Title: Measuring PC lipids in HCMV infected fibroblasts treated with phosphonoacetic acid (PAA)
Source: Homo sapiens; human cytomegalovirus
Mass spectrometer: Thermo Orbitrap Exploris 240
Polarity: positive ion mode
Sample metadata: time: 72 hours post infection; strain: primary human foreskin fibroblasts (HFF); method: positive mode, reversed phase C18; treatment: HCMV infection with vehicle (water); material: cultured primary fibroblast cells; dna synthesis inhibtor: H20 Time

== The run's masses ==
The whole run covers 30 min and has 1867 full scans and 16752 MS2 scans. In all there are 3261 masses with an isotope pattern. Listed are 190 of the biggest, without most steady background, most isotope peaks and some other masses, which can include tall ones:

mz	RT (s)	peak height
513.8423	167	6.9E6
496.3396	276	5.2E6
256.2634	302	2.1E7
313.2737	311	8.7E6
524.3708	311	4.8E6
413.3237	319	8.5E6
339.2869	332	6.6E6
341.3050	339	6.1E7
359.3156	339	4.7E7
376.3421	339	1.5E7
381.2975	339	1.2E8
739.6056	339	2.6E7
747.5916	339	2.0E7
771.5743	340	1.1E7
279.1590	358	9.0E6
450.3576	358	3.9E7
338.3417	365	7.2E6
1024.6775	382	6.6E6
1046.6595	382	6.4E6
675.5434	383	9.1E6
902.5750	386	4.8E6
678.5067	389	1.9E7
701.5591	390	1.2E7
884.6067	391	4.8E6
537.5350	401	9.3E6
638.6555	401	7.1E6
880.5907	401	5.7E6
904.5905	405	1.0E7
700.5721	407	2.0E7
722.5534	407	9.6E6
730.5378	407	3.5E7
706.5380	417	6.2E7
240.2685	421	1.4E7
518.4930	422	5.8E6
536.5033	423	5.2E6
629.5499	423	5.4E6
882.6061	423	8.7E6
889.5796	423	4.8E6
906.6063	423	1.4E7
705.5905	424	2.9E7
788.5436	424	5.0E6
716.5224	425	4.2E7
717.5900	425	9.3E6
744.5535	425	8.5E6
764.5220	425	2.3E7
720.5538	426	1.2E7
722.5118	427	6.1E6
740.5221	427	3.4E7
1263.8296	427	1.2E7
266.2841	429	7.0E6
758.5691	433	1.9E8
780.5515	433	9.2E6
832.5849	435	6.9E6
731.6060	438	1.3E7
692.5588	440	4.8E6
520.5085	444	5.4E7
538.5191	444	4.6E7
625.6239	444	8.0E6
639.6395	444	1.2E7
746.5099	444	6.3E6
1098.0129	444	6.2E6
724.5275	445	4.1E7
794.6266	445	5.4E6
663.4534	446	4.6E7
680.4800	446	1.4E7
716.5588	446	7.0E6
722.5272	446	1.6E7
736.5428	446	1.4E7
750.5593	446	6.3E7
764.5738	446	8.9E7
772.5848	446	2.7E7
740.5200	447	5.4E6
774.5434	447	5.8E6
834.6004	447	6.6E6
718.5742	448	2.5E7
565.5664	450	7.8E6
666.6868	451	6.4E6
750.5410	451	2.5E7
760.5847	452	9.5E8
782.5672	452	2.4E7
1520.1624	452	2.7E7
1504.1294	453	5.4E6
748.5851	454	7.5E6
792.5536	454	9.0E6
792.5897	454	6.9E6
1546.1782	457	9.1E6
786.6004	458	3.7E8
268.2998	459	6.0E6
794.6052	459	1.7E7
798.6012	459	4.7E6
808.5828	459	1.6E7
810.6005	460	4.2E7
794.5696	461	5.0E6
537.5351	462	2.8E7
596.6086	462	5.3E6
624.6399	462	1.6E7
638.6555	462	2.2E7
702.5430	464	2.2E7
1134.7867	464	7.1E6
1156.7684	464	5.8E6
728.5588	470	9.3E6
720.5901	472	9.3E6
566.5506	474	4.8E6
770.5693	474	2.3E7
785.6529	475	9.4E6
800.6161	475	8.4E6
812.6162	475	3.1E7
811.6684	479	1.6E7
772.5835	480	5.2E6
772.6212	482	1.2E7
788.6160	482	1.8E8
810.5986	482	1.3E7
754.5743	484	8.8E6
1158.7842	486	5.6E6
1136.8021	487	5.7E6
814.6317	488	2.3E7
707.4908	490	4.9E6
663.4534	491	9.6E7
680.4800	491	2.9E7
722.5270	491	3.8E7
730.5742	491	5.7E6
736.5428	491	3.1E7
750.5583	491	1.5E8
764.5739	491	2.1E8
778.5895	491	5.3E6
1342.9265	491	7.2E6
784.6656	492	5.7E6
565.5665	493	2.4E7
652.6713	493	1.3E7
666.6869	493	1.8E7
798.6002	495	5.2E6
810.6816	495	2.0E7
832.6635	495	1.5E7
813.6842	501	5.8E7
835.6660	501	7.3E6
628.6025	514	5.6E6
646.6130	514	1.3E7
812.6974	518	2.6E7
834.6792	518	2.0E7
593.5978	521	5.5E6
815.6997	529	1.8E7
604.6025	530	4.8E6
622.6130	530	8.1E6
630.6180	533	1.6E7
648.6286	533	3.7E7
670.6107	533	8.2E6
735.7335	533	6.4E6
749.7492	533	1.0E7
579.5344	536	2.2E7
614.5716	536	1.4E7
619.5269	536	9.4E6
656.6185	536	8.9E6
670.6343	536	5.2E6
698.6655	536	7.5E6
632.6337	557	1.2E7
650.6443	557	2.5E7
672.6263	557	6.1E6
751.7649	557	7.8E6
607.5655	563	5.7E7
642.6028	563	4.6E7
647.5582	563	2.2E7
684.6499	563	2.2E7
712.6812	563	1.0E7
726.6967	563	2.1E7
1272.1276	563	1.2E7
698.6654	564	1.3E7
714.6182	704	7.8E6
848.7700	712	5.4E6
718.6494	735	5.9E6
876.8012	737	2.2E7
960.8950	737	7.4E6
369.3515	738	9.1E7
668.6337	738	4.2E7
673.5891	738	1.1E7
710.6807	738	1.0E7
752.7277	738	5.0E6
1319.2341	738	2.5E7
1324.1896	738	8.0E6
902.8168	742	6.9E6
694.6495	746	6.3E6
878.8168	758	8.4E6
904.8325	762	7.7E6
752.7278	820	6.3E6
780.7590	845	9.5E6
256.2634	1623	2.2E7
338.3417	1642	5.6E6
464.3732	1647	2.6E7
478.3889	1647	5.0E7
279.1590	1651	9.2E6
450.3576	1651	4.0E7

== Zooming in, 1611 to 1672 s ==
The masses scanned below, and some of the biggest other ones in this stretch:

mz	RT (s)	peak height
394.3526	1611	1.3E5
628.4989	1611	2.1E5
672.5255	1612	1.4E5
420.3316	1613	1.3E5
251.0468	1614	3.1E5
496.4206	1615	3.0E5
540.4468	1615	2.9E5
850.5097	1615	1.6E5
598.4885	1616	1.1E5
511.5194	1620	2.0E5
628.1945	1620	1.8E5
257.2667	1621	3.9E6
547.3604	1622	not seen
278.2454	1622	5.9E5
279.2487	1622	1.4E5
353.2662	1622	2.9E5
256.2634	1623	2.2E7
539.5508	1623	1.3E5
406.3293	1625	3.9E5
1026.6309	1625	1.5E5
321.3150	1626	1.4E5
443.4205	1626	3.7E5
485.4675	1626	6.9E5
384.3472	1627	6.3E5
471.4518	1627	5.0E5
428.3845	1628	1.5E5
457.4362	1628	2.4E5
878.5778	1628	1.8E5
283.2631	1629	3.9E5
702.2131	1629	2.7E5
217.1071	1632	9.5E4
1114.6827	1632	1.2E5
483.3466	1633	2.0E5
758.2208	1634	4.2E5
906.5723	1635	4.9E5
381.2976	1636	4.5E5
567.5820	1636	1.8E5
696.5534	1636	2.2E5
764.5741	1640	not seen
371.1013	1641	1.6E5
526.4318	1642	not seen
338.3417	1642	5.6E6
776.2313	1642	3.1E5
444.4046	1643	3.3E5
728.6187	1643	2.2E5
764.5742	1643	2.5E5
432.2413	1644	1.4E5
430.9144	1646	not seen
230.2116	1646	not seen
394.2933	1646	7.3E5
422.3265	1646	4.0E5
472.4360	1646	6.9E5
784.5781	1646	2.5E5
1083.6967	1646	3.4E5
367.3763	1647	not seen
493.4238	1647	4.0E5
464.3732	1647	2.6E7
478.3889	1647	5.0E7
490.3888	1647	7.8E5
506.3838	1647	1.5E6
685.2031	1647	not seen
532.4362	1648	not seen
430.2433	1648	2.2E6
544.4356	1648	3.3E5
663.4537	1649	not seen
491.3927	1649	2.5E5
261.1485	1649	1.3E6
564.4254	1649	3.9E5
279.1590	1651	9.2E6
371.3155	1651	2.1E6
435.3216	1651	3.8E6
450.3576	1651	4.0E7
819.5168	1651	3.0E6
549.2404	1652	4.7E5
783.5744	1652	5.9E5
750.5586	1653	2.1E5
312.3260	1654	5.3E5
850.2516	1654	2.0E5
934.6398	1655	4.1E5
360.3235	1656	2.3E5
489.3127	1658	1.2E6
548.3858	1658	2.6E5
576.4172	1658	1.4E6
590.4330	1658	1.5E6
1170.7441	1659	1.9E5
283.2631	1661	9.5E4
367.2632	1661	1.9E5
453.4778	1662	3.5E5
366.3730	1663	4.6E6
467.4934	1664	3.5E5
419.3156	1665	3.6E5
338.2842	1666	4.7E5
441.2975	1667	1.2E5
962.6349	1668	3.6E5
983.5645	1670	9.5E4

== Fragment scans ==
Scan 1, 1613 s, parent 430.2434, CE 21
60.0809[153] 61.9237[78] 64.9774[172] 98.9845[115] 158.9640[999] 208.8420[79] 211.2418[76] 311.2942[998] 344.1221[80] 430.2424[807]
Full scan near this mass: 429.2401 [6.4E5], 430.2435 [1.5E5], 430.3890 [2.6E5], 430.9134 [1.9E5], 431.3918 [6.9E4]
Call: Unknown. The spectrum may be mixed.

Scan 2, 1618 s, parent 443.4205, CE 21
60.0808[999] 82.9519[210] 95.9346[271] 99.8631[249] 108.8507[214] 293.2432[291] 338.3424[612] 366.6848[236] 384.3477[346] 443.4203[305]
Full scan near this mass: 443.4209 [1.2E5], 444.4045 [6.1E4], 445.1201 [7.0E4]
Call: Losses from the precursor: C3H9N to 384.3477. Formula candidates: C26H55N2O3+, score 0.42.

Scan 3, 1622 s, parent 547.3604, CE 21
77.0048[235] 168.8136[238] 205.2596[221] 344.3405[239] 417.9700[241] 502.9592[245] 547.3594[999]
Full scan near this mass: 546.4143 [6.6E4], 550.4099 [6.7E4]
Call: Tentative composition C27H56KO8+. Another ion of the same compound would help confirm this.

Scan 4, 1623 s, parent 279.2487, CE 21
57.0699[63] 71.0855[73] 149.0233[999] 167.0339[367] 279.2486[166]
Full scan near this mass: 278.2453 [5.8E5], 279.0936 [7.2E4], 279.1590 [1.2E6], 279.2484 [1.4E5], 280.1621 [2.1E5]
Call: No confident match or formula. The spectrum may be mixed.

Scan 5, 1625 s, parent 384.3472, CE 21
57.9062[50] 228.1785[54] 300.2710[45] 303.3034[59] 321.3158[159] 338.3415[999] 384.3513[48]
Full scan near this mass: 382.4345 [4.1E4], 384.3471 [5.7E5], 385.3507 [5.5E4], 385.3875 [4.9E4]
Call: Ion formula C23H46NO3+; adduct and structure open. Likely class: Fatty Acyls.
Peaks: 321.3158: C22H41O+ (CH5NO2 lost); 338.3415: C22H44NO+ (CH2O2 lost); 384.3513: C23H46NO3+ (precursor)

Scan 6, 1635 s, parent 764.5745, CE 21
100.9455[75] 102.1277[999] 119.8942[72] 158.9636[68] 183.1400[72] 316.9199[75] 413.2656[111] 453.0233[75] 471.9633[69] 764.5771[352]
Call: Not annotated.

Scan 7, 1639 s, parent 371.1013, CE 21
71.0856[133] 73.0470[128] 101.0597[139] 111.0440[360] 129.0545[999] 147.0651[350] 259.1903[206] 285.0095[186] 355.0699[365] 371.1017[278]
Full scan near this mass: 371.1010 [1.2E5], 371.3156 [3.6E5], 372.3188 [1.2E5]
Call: Reads as siloxane background ion. The spectrum may be mixed.

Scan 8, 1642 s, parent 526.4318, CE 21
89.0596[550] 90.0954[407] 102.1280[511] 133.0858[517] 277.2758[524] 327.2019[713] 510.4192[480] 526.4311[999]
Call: Tentative composition C27H60NO8+. The call may need more than this one scan.
Peaks: 327.2019: C14H31O8+; 526.4311: C27H60NO8+ (precursor)

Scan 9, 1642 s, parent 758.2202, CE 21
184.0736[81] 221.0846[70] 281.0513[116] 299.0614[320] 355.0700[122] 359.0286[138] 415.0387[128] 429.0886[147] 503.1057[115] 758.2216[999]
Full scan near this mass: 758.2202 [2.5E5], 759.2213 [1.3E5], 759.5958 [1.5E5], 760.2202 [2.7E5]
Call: No annotation.

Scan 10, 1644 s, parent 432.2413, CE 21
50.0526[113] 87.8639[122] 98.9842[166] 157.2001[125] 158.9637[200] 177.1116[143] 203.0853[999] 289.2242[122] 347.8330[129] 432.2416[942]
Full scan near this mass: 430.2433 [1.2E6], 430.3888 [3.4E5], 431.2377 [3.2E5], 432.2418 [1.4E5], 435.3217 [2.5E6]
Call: Formula candidates: C21H38NO6S+, score 0.23.

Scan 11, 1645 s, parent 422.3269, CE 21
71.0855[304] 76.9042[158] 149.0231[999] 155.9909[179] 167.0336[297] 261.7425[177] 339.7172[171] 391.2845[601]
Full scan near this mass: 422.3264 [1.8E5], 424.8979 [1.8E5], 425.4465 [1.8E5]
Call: Likely formula C25H40O4 ([M+NH4]+, ion C25H44NO4+). Likely class: Benzene and substituted derivatives.
Peaks: 71.0855: C5H11+; 149.0231: C8H5O3+; 167.0336: C8H7O4+; 391.2845: C24H39O4+ (CH5N lost)

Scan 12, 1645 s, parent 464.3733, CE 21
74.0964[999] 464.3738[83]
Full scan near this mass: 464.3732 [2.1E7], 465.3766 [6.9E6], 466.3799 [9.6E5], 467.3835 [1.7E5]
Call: Tentative composition C28H50NO4+.
Peaks: 74.0964: C4H12N+; 464.3738: C28H50NO4+ (precursor)

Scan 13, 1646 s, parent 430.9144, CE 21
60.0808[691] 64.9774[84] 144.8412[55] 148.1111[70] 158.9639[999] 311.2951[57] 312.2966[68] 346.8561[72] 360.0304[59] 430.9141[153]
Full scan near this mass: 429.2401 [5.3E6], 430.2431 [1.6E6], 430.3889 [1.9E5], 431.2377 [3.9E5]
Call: Reads as salt cluster ion.

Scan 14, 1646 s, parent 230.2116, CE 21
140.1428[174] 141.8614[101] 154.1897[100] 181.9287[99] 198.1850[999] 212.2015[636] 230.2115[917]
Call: Likely formula C13H27NO2 ([M+H]+, ion C13H28NO2+).
Peaks: 140.1428: C9H18N+ (C4H10O2 lost); 198.1850: C12H24NO+ (CH4O lost); 212.2015: C13H26NO+ (H2O lost); 230.2115: C13H28NO2+ (precursor)

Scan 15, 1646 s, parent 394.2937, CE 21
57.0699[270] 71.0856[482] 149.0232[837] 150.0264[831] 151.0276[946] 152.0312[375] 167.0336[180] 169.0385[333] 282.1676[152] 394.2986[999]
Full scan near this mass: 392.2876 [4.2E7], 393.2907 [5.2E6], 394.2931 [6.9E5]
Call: No confident match or formula.

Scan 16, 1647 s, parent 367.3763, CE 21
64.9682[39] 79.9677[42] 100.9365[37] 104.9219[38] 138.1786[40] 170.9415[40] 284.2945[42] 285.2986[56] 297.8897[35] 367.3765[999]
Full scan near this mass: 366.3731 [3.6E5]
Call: Ion formula C24H48NO+; adduct and structure open. The selected precursor is its M+1 isotope peak.

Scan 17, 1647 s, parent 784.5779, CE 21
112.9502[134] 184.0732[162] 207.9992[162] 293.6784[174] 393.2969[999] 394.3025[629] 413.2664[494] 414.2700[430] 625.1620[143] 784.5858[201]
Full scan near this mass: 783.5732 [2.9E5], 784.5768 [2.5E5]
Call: Tentative composition C46H80NaO8+. The selected precursor is its M+1 isotope peak.

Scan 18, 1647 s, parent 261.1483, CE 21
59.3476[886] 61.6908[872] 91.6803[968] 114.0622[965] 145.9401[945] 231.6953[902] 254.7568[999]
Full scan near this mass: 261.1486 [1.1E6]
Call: Ion formula C16H21O3+; adduct and structure open. Another ion of the same compound would help confirm this. Much of the strong signal is not assigned to this ion.

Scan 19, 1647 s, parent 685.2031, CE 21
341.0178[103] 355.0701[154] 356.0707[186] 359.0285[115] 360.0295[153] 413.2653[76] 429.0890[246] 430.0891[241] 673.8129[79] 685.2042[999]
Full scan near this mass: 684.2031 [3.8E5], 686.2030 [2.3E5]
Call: Reads as siloxane background ion.

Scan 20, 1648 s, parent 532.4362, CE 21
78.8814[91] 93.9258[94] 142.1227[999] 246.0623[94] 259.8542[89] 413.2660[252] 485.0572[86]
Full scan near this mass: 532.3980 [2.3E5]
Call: Formula candidates: C33H58NO4+, score 0.14.

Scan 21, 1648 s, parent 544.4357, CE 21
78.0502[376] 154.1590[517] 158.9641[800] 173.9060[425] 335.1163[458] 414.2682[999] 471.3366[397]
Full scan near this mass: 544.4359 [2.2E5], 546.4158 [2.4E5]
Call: Tentative composition C34H58NO4+. A better scan would help confirm this.

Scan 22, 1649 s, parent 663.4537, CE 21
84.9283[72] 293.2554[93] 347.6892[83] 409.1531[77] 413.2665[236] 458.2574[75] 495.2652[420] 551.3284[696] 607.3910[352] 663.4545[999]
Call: Likely Tris(2,4-di-tert-butylphenyl)phosphate, CC(C)(C)c1ccc(OP(=O)(Oc2ccc(C(C)(C)C)cc2C(C)(C)C)Oc2ccc(C(C)(C)C)cc2C(C)(C)C)c(C(C)(C)C)c1 or a close isomer (C42H63O4P, [M+H]+). Likely class: Organic phosphoric acids and derivatives.
Chance of each structure for C42H63O4P [M+H]+: Tris(2,4-di-tert-butylphenyl)phosphate, CC(C)(C)c1ccc(OP(=O)(Oc2ccc(C(C)(C)C)cc2C(C)(C)C)Oc2ccc(C(C)(C)C)cc2C(C)(C)C)c(C(C)(C)C)c1, p=0.38; tris(3,5-ditert-butylphenyl) phosphate, CC(C)(C)c1cc(OP(=O)(Oc2cc(C(C)(C)C)cc(C(C)(C)C)c2)Oc2cc(C(C)(C)C)cc(C(C)(C)C)c2)cc(C(C)(C)C)c1, p=0.04; not listed, p=0.58
Peaks: 458.2574: C27H39O4P+•; 495.2652: C30H40O4P+; 551.3284: C34H48O4P+; 607.3910: C38H56O4P+ (C4H8 lost); 663.4545: C42H64O4P+ (precursor)

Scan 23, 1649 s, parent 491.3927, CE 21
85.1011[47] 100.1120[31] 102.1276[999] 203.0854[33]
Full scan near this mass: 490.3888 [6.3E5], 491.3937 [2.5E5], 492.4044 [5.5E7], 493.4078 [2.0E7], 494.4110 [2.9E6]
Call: Tentative composition C30H52NO4+. Likely class: Steroids and steroid derivatives. The selected precursor is its M+1 isotope peak.

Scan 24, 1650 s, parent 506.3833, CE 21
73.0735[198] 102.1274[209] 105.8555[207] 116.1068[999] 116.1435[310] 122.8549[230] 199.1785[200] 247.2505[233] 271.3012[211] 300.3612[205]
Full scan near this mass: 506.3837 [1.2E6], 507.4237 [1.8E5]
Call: Tentative composition C30H52NO5+. A better scan would help confirm this.

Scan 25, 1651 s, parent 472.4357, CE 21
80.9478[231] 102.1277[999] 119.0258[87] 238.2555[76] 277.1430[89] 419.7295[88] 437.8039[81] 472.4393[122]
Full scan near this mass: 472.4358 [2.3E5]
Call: Formula candidates: C28H58NO4+, score 0.14.

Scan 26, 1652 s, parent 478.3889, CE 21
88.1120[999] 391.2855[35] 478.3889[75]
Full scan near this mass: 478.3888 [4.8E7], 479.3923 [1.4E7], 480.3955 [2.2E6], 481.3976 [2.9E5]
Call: Tentative composition C29H52NO4+.
Peaks: 88.1120: C5H14N+; 478.3889: C29H52NO4+ (precursor)

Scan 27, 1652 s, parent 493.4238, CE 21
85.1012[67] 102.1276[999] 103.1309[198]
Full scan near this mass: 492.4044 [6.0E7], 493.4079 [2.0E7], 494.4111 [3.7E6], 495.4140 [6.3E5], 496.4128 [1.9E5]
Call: No confident match or formula. The spectrum may be mixed.

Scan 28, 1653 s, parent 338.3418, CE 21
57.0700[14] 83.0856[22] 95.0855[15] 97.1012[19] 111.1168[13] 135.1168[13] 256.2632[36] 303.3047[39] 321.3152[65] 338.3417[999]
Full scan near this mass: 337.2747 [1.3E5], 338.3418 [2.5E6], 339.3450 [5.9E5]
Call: Likely formula C22H43NO ([M+H]+, ion C22H44NO+). Likely class: Fatty Acyls.
Peaks: 57.0700: C4H9+; 83.0856: C6H11+; 95.0855: C7H11+; 97.1012: C7H13+; 111.1168: C8H15+; 135.1168: C10H15+; 256.2632: C16H34NO+ (C6H10 lost); 303.3047: C22H39+ (H2O + NH3 lost); 321.3152: C22H41O+ (NH3 lost); 338.3417: C22H44NO+ (precursor)

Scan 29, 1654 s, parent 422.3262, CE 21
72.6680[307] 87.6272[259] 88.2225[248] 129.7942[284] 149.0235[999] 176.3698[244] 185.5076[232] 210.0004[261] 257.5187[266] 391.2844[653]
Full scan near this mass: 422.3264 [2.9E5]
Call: Ion formula C25H44NO4+; adduct and structure open. A better scan would help confirm this. Much of the strong signal is not assigned to this ion.

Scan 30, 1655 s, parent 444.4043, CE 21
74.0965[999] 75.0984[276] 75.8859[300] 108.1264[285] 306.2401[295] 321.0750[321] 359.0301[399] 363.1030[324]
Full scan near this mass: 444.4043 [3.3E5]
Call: Reads as siloxane background ion. A better scan would help confirm this.

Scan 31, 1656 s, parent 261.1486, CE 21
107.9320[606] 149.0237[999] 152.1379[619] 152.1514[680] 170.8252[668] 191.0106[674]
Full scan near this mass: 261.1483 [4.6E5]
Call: Tentative composition C16H21O3+.

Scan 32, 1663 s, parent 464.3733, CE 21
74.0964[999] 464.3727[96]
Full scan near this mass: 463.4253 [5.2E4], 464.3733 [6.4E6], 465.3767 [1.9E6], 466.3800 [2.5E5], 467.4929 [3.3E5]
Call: Tentative composition C28H50NO4+.
Peaks: 74.0964: C4H12N+; 464.3727: C28H50NO4+ (precursor)

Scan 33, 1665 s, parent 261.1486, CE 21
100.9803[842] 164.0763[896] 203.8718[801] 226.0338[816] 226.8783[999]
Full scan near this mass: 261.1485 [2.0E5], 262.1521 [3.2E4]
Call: Tentative composition C16H21O3+. A better scan would help confirm this.

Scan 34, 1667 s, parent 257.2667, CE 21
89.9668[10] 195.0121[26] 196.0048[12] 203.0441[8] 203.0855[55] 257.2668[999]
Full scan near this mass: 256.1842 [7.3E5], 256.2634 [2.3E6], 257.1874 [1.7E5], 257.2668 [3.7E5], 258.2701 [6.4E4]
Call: Tentative composition C16H34NO+. The selected precursor is its M+1 isotope peak.

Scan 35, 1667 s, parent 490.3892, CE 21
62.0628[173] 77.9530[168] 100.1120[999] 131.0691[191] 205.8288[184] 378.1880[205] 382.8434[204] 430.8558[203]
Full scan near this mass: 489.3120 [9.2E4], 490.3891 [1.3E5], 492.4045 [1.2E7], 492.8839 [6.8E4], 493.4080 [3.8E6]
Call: Tentative composition C30H52NO4+.

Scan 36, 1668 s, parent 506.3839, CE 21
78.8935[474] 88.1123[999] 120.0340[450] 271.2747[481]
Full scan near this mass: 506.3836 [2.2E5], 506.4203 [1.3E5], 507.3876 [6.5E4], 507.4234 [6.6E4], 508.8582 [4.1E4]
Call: Tentative composition C30H52NO5+. Much of the strong signal is not assigned to this ion.

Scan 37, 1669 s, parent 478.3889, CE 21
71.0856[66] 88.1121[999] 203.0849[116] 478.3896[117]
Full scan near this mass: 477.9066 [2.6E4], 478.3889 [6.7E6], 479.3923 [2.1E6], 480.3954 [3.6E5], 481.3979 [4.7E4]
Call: Tentative composition C29H52NO4+.
Peaks: 71.0856: C5H11+; 88.1121: C5H14N+; 478.3896: C29H52NO4+ (precursor)

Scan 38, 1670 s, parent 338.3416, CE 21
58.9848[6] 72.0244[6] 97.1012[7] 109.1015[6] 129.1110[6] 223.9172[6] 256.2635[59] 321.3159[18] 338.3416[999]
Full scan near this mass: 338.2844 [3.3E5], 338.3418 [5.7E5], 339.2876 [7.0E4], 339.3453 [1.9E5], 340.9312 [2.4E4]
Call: Ion formula C22H44NO+; adduct and structure open.
Peaks: 97.1012: C7H13+; 109.1015: C8H13+; 256.2635: C16H34NO+ (C6H10 lost); 321.3159: C22H41O+ (NH3 lost); 338.3416: C22H44NO+ (precursor)

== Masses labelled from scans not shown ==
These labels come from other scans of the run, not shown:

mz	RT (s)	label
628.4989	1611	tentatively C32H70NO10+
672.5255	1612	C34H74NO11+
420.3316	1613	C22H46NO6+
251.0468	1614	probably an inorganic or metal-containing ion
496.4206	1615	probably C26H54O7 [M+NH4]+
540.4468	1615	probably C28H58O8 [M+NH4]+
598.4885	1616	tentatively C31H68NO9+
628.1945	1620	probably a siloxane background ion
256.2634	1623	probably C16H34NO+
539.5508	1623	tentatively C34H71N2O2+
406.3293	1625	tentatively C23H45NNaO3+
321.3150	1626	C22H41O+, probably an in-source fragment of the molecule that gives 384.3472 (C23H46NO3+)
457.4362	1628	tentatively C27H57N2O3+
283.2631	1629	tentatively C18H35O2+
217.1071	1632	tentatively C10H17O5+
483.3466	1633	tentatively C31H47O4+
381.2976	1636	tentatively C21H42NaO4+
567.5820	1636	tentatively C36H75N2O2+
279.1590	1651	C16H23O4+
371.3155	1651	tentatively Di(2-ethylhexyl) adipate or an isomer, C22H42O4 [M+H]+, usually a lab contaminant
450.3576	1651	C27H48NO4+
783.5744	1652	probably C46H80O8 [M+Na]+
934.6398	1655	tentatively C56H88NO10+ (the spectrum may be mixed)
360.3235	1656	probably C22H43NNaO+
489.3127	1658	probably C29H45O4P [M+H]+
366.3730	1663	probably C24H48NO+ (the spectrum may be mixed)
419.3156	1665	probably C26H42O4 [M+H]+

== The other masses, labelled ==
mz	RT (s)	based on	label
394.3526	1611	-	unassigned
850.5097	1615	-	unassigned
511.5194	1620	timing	probably [2M+H]+ of the molecule that gives 256.2634 (C16H33NO)
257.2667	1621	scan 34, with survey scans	probably an isotope peak of 256.2634
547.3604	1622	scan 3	tentatively C27H56KO8+ (not in the survey scan, so doubtful)
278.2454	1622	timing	probably [M+Na]+ of the molecule that gives 256.2634 (C16H33NO)
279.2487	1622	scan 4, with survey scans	probably an isotope peak of 278.2454
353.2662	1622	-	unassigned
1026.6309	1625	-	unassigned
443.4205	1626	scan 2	unassigned
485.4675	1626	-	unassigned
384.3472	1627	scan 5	C23H46NO3+
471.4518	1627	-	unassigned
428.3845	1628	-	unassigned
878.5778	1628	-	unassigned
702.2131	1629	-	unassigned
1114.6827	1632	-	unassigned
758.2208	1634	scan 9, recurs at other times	unassigned (perhaps background, or a peak's tail)
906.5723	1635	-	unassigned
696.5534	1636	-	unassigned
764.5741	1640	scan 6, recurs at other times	unassigned (perhaps background, or a peak's tail)
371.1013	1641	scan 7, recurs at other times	probably a siloxane background ion (perhaps background, or a peak's tail)
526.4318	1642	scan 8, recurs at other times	tentatively C27H60NO8+ (not in the survey scan, so doubtful) (perhaps background, or a peak's tail)
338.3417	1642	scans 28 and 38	probably C22H43NO [M+H]+
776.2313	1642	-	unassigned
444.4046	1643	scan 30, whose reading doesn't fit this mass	unassigned
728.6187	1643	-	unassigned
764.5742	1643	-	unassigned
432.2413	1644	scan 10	unassigned
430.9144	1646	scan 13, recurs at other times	probably a salt cluster ion (not in the survey scan, so doubtful) (perhaps background, or a peak's tail)
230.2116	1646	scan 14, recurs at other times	probably C13H27NO2 [M+H]+ (not in the survey scan, so doubtful) (perhaps background, or a peak's tail)
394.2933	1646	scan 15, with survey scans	probably an isotope peak of 391.2842
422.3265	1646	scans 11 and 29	probably C25H40O4 [M+NH4]+
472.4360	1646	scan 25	unassigned
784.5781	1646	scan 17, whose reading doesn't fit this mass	unassigned
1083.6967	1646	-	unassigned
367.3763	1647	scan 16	perhaps an isotope peak of C24H48NO+ (not in the survey scan, so doubtful)
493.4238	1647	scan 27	unassigned
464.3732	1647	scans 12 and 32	tentatively C28H50NO4+
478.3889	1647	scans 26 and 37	tentatively C29H52NO4+
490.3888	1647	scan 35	tentatively C30H52NO4+
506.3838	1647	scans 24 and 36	tentatively C30H52NO5+
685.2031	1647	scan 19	probably a siloxane background ion (not in the survey scan, so doubtful)
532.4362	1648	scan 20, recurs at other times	unassigned (perhaps background, or a peak's tail)
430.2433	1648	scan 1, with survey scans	probably an isotope peak of 429.2401
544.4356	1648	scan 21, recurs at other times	tentatively C34H58NO4+ (perhaps background, or a peak's tail)
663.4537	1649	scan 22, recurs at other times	likely Tris(2,4-di-tert-butylphenyl)phosphate or an isomer, C42H63O4P [M+H]+, usually a lab contaminant (not in the survey scan, so doubtful) (perhaps background, or a peak's tail)
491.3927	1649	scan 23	perhaps an isotope peak of C30H52NO4+
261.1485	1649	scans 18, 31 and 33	probably C16H21O3+ (the spectrum may be mixed)
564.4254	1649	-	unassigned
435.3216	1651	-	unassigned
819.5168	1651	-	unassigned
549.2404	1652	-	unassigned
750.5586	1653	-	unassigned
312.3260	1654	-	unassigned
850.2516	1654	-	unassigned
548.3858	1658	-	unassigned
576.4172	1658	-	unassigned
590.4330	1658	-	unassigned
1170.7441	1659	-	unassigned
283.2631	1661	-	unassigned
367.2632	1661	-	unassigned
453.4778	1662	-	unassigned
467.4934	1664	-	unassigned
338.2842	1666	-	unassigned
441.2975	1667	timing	probably [M+Na]+ of the molecule that gives 419.3156 (C26H42O4)
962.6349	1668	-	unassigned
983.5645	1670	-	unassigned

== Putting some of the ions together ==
- At 1623 s, 3 masses probably come from one molecule, C16H33NO: 256.2634 [M+H]+, 278.2454 [M+Na]+ and 511.5194 [2M+H]+.
- At 1665 s, 2 masses probably come from one molecule, C26H42O4: 419.3156 [M+H]+ and 441.2975 [M+Na]+.